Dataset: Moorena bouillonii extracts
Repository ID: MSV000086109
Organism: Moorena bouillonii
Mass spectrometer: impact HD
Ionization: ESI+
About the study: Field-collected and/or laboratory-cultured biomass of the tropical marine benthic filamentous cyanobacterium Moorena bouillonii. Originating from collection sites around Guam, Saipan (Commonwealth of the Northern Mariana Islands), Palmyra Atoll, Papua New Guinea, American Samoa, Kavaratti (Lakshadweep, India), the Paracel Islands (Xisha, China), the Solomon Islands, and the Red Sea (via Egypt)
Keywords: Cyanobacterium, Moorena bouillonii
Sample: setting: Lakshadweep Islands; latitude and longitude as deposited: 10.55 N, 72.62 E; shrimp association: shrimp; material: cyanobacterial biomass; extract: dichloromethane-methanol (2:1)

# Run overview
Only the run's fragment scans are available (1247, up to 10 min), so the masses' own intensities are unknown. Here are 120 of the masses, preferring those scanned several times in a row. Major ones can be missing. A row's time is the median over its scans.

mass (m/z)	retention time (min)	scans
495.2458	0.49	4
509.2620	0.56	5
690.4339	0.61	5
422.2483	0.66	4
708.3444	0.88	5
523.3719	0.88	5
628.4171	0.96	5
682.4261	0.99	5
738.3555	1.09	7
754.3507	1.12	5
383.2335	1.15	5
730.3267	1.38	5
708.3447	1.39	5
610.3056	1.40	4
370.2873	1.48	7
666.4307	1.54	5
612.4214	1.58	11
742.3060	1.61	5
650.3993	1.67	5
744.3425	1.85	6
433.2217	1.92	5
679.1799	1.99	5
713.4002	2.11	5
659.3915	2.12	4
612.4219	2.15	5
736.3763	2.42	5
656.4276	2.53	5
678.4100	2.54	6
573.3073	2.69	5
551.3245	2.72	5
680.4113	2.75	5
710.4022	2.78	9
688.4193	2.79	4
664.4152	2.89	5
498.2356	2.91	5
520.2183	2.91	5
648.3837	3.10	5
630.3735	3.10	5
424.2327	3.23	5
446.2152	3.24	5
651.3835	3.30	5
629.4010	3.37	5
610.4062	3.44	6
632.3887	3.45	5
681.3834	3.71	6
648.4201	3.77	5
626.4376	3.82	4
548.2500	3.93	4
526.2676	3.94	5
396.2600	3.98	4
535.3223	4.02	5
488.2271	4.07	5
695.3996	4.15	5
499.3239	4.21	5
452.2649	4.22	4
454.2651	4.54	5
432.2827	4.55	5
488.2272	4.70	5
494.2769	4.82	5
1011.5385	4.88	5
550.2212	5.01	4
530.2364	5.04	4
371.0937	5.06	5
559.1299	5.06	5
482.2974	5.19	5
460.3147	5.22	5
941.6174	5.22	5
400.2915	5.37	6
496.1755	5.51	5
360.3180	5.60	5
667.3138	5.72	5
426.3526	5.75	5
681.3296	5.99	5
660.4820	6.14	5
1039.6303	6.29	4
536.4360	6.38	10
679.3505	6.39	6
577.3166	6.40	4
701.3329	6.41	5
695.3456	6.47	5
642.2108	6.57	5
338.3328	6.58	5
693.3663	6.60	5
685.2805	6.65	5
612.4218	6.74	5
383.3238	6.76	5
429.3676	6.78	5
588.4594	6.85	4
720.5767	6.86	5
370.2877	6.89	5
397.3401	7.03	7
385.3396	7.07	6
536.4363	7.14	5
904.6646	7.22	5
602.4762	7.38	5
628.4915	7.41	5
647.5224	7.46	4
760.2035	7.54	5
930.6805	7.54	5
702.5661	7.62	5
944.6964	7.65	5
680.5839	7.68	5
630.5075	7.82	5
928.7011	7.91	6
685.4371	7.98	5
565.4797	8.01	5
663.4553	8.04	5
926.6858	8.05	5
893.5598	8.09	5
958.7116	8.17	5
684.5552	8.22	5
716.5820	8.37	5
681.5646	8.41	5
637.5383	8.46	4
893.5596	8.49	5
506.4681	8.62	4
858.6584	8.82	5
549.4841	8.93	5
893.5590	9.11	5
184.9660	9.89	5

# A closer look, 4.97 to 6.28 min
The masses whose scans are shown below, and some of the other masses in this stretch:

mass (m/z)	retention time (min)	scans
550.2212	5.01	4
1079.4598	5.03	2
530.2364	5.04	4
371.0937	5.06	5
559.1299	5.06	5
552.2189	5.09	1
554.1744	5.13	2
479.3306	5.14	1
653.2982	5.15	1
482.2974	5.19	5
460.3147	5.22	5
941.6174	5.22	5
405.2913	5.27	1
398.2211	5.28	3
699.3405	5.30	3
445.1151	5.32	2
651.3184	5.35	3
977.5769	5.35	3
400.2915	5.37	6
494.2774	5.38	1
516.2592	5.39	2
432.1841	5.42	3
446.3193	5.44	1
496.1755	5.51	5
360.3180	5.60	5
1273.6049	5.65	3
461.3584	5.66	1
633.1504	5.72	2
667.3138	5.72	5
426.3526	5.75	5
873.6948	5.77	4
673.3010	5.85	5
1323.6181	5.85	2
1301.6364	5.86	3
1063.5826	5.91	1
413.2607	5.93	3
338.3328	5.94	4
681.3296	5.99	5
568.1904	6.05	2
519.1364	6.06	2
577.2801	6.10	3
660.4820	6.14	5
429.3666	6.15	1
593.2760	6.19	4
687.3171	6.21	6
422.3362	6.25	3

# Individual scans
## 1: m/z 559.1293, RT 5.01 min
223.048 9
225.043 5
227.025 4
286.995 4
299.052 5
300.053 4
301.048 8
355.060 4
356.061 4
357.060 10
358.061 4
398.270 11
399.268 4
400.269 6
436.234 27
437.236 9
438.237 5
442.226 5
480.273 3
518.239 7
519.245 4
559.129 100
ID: Ion formula probably C26H25ClN6NaO3S+. This scan alone may not settle the call.

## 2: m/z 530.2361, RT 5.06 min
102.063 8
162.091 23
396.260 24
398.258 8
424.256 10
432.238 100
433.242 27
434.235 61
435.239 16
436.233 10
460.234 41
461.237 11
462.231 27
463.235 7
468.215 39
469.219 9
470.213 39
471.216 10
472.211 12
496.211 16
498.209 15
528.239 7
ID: Losses from the precursor: CH4O to 498.209, C2H4O2 to 470.213. No formula scored well. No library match.

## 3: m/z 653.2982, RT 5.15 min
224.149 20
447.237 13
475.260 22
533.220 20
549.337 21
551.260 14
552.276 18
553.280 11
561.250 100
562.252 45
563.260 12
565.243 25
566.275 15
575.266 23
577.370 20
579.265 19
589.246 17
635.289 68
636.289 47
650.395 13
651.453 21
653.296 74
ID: Ion formula probably C37H41N4O7+. Confidence 0.61.
Fragment ions:
  224.149 C9H22NO5+
  447.237 C25H35O7+
  475.260 C29H35N2O4+
  552.276 C35H38NO5+
  553.280 C33H37N4O4+
  561.250 C34H33N4O4+ (C3H8O3 lost)
  565.243 C33H33N4O5+ (C4H8O2 lost)
  575.266 C35H35N4O4+ (C2H6O3 lost)
  635.289 C37H39N4O6+ (H2O lost)
  653.296 C37H41N4O7+ precursor

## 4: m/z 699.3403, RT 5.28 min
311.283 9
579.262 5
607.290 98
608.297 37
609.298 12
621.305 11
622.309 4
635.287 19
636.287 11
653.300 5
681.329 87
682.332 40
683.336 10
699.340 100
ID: Ion formula probably C39H47N4O8+. Confidence 0.56.
Fragment ions:
  607.290 C36H39N4O5+ (C3H8O3 lost)
  608.297 C33H42N3O8+ (C6H5N lost)
  621.305 C34H43N3O8+•
  635.287 C37H39N4O6+
  681.329 C39H45N4O7+ (H2O lost)
  699.340 C39H47N4O8+ precursor

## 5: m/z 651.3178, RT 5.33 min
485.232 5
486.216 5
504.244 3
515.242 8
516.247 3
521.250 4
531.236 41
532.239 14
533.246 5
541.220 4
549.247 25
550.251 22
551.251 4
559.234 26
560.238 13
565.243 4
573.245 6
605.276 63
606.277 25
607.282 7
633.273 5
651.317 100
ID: Ion C38H43N4O6+, likely [M+H]+ of C38H42N4O6; structure open. Confidence 0.95.
Fragment ions:
  485.232 C31H33O5+
  504.244 C36H30N3+
  531.236 C30H33N3O6+•
  559.234 C36H33NO5+•
  565.243 C33H33N4O5+ (C5H10O lost)
  605.276 C36H37N4O5+ (C2H6O lost)
  651.317 C38H43N4O6+ precursor

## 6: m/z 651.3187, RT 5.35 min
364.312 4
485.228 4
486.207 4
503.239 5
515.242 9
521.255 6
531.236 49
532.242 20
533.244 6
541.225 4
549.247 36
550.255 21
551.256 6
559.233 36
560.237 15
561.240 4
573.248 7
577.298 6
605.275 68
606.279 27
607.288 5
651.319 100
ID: Ion C38H43N4O6+, likely [M+H]+ of C38H42N4O6; structure open. Confidence 0.95.
Fragment ions:
  486.207 C33H28NO3+
  521.255 C32H33N4O3+
  531.236 C30H33N3O6+•
  559.233 C36H33NO5+•
  573.248 C35H33N4O4+
  605.275 C36H37N4O5+ (C2H6O lost)
  651.319 C38H43N4O6+ precursor

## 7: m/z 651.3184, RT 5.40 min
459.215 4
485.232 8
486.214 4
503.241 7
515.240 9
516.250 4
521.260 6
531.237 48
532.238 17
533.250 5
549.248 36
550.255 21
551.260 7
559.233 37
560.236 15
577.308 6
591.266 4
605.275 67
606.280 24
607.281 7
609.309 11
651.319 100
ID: Ion C38H43N4O6+, likely [M+H]+ of C38H42N4O6; structure open. Confidence 0.95.
Fragment ions:
  503.241 C29H33N3O5+•
  515.240 C30H33N3O5+•
  516.250 C30H34N3O5+
  521.260 C37H33N2O+
  531.237 C30H33N3O6+•
  549.248 C33H33N4O4+
  577.308 C37H41N2O4+ (CH2N2O2 lost)
  605.275 C36H37N4O5+ (C2H6O lost)
  651.319 C38H43N4O6+ precursor

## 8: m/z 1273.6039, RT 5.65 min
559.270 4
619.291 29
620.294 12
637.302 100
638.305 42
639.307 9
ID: Ion formula probably C74H81N8O12+. Another ion of the same compound would help confirm this. Some main peaks are unassigned, so the spectrum may be mixed.

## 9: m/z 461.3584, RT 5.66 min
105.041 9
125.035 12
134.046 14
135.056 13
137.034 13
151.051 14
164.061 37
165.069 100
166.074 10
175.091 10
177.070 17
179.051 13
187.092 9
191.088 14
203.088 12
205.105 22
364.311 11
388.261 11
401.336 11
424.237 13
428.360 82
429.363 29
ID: Losses from the precursor: C2H4O2 to 401.336. Small ions: 134.046 C5H4N5+. No formula scored well. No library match.

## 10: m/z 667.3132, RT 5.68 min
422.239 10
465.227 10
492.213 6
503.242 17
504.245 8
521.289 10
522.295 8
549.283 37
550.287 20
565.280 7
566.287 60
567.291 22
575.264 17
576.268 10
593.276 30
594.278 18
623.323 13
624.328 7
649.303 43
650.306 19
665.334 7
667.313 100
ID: Ion C38H43N4O7+, likely [M+H]+ of C38H42N4O7; structure open.

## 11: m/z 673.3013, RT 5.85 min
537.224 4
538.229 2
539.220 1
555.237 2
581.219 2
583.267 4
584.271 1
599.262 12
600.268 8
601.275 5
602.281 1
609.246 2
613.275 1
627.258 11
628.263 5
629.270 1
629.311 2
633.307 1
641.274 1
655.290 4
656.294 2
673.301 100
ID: Ion C38H42N4NaO6+, likely [M+Na]+ of C38H42N4O6; structure open. Confidence 0.93.
Fragment ions:
  555.237 C33H32N4NaO3+
  583.267 C35H36N4NaO3+ (C3H6O3 lost)
  599.262 C35H36N4NaO4+ (C3H6O2 lost)
  627.258 C36H36N4NaO5+ (C2H6O lost)
  629.311 C37H42N4NaO4+ (CO2 lost)
  641.274 C37H38N4NaO5+ (CH4O lost)
  655.290 C38H40N4NaO5+ (H2O lost)
  673.301 C38H42N4NaO6+ precursor

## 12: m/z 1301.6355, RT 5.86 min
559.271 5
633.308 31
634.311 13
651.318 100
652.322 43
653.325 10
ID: Ion formula probably C76H85N8O12+. Another ion of the same compound would help confirm this. Some main peaks are unassigned, so the spectrum may be mixed.

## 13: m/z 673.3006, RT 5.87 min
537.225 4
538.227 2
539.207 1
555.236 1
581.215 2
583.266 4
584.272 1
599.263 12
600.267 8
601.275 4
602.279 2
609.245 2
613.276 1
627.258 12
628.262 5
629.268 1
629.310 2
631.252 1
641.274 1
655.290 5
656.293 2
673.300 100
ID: Ion C38H42N4NaO6+, likely [M+Na]+ of C38H42N4O6; structure open. Confidence 0.93.
Fragment ions:
  555.236 C33H32N4NaO3+
  583.266 C35H36N4NaO3+ (C3H6O3 lost)
  599.263 C35H36N4NaO4+ (C3H6O2 lost)
  627.258 C36H36N4NaO5+ (C2H6O lost)
  629.310 C37H42N4NaO4+ (CO2 lost)
  631.252 C35H36N4NaO6+ (C3H6 lost)
  641.274 C37H38N4NaO5+ (CH4O lost)
  655.290 C38H40N4NaO5+ (H2O lost)
  673.300 C38H42N4NaO6+ precursor

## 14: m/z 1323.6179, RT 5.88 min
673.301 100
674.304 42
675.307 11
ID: Elutes with scan 11, and the two masses fit one molecule, C38H42N4O6, as [M+Na]+ there and [2M+Na]+ here. So this ion is probably C76H84N8NaO12+.

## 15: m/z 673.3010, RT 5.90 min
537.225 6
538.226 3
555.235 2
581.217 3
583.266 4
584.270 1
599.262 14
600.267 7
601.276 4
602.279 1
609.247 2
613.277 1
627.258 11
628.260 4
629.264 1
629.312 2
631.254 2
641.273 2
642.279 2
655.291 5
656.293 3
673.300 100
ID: Ion C38H42N4NaO6+, likely [M+Na]+ of C38H42N4O6; structure open. Confidence 0.91.
Fragment ions:
  555.235 C33H32N4NaO3+
  583.266 C35H36N4NaO3+ (C3H6O3 lost)
  599.262 C35H36N4NaO4+ (C3H6O2 lost)
  613.277 C36H38N4NaO4+ (C2H4O2 lost)
  627.258 C36H36N4NaO5+ (C2H6O lost)
  629.312 C37H42N4NaO4+ (CO2 lost)
  631.254 C35H36N4NaO6+ (C3H6 lost)
  641.273 C37H38N4NaO5+ (CH4O lost)
  655.291 C38H40N4NaO5+ (H2O lost)
  673.300 C38H42N4NaO6+ precursor

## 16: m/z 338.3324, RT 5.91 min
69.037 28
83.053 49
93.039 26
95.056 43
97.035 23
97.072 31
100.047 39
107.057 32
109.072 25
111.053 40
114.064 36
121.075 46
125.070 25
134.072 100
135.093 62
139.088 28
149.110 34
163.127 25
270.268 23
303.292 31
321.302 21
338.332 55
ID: Losses from the precursor: C5H8 to 270.268. Small ions: 121.075 C7H9N2+. No formula scored well. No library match.

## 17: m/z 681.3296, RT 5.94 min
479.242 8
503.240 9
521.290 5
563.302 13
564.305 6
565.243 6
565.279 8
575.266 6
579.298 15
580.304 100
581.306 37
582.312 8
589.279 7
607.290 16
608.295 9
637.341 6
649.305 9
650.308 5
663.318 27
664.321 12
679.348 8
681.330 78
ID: Formula C36H44F3N6O2P ([M+H]+), rings plus double bonds: 17. No structure assigned.
Fragment ions:
  607.290 C33H40F2N5O2P+•
  608.295 C33H41F2N5O2P+ (C3H4FN lost)
  681.330 C36H45F3N6O2P+ precursor

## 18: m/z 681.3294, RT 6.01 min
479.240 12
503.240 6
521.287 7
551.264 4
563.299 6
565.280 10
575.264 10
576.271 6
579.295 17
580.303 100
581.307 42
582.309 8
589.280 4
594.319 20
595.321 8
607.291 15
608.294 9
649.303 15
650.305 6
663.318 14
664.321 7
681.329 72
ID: Formula C39H47ClF2N2O4 ([M+H]+), rings plus double bonds: 16. No structure assigned.
Fragment ions:
  479.240 C30H33F2O3+
  503.240 C32H33F2O3+
  580.303 C38H40F2NO2+
  594.319 C39H42F2NO2+
  608.294 C36H44ClFNO4+ (C3H4FN lost)
  649.303 C38H44ClF2N2O3+ (CH4O lost)
  663.318 C39H46ClF2N2O3+ (H2O lost)
  681.329 C39H48ClF2N2O4+ precursor

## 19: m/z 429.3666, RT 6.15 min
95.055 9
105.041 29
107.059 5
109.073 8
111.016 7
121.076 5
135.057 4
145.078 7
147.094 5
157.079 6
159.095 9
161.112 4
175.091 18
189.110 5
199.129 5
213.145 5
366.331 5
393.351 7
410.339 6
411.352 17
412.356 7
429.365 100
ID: Small ions: 121.076 C7H9N2+. No formula scored well. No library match.

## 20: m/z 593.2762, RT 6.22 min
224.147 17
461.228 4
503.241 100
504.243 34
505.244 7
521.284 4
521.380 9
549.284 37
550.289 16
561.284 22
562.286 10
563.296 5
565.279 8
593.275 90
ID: The ion is C35H37N4O5+. Confidence 1.00.
Fragment ions:
  503.241 C29H33N3O5+•
  549.284 C34H37N4O3+ (CO2 lost)
  565.279 C34H37N4O4+ (CO lost)
  593.275 C35H37N4O5+ precursor

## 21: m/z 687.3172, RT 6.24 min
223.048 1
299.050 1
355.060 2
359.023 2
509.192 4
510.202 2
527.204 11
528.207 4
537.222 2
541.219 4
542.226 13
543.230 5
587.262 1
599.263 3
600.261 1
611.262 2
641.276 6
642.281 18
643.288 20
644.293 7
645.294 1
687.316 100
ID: Ion formula probably C39H44N4NaO6+. Another ion of the same compound would help confirm this. Confidence 0.72.
Fragment ions:
  223.048 C11H8N2NaO2+
  527.204 C31H28N4NaO3+
  541.219 C32H30N4NaO3+
  542.226 C29H33N3NaO6+
  587.262 C34H36N4NaO4+
  599.263 C35H36N4NaO4+ (C4H8O2 lost)
  611.262 C36H36N4NaO4+ (C3H8O2 lost)
  643.288 C37H40N4NaO5+ (C2H4O lost)
  687.316 C39H44N4NaO6+ precursor

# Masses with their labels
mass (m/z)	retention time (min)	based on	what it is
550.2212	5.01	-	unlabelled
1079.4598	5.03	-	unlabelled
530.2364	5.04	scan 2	unlabelled
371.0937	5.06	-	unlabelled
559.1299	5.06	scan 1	tentatively C26H25ClN6NaO3S+
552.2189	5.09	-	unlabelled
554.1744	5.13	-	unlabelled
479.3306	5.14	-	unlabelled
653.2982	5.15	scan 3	tentatively C37H41N4O7+
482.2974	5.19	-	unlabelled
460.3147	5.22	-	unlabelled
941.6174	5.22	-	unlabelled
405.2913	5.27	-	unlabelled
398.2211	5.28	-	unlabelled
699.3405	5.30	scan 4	tentatively C39H47N4O8+
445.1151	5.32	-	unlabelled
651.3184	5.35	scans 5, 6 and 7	probably C38H42N4O6 [M+H]+
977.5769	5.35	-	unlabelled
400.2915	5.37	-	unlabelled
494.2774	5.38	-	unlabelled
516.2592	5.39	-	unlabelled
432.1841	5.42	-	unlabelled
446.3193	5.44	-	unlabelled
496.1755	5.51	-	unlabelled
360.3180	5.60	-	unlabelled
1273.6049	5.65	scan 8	tentatively C74H81N8O12+ (the spectrum may be mixed)
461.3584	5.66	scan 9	unlabelled
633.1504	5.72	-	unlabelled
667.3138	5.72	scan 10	probably C38H42N4O7 [M+H]+
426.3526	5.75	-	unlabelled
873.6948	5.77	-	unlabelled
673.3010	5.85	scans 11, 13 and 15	probably C38H42N4O6 [M+Na]+
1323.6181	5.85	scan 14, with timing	probably [2M+Na]+ of the molecule that gives 673.3010 (C38H42N4O6)
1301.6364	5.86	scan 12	tentatively C76H85N8O12+ (the spectrum may be mixed)
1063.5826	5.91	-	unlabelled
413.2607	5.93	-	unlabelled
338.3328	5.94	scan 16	unlabelled
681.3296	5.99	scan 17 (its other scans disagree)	probably C36H44F3N6O2P [M+H]+
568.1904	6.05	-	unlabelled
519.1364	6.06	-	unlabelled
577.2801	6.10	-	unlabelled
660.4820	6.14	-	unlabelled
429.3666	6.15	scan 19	unlabelled
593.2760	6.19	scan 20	C35H37N4O5+
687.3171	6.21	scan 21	tentatively C39H44N4NaO6+
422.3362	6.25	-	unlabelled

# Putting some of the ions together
- At 5.85 min, 2 masses probably come from one molecule, C38H42N4O6: 673.3010 [M+Na]+ and 1323.6181 [2M+Na]+.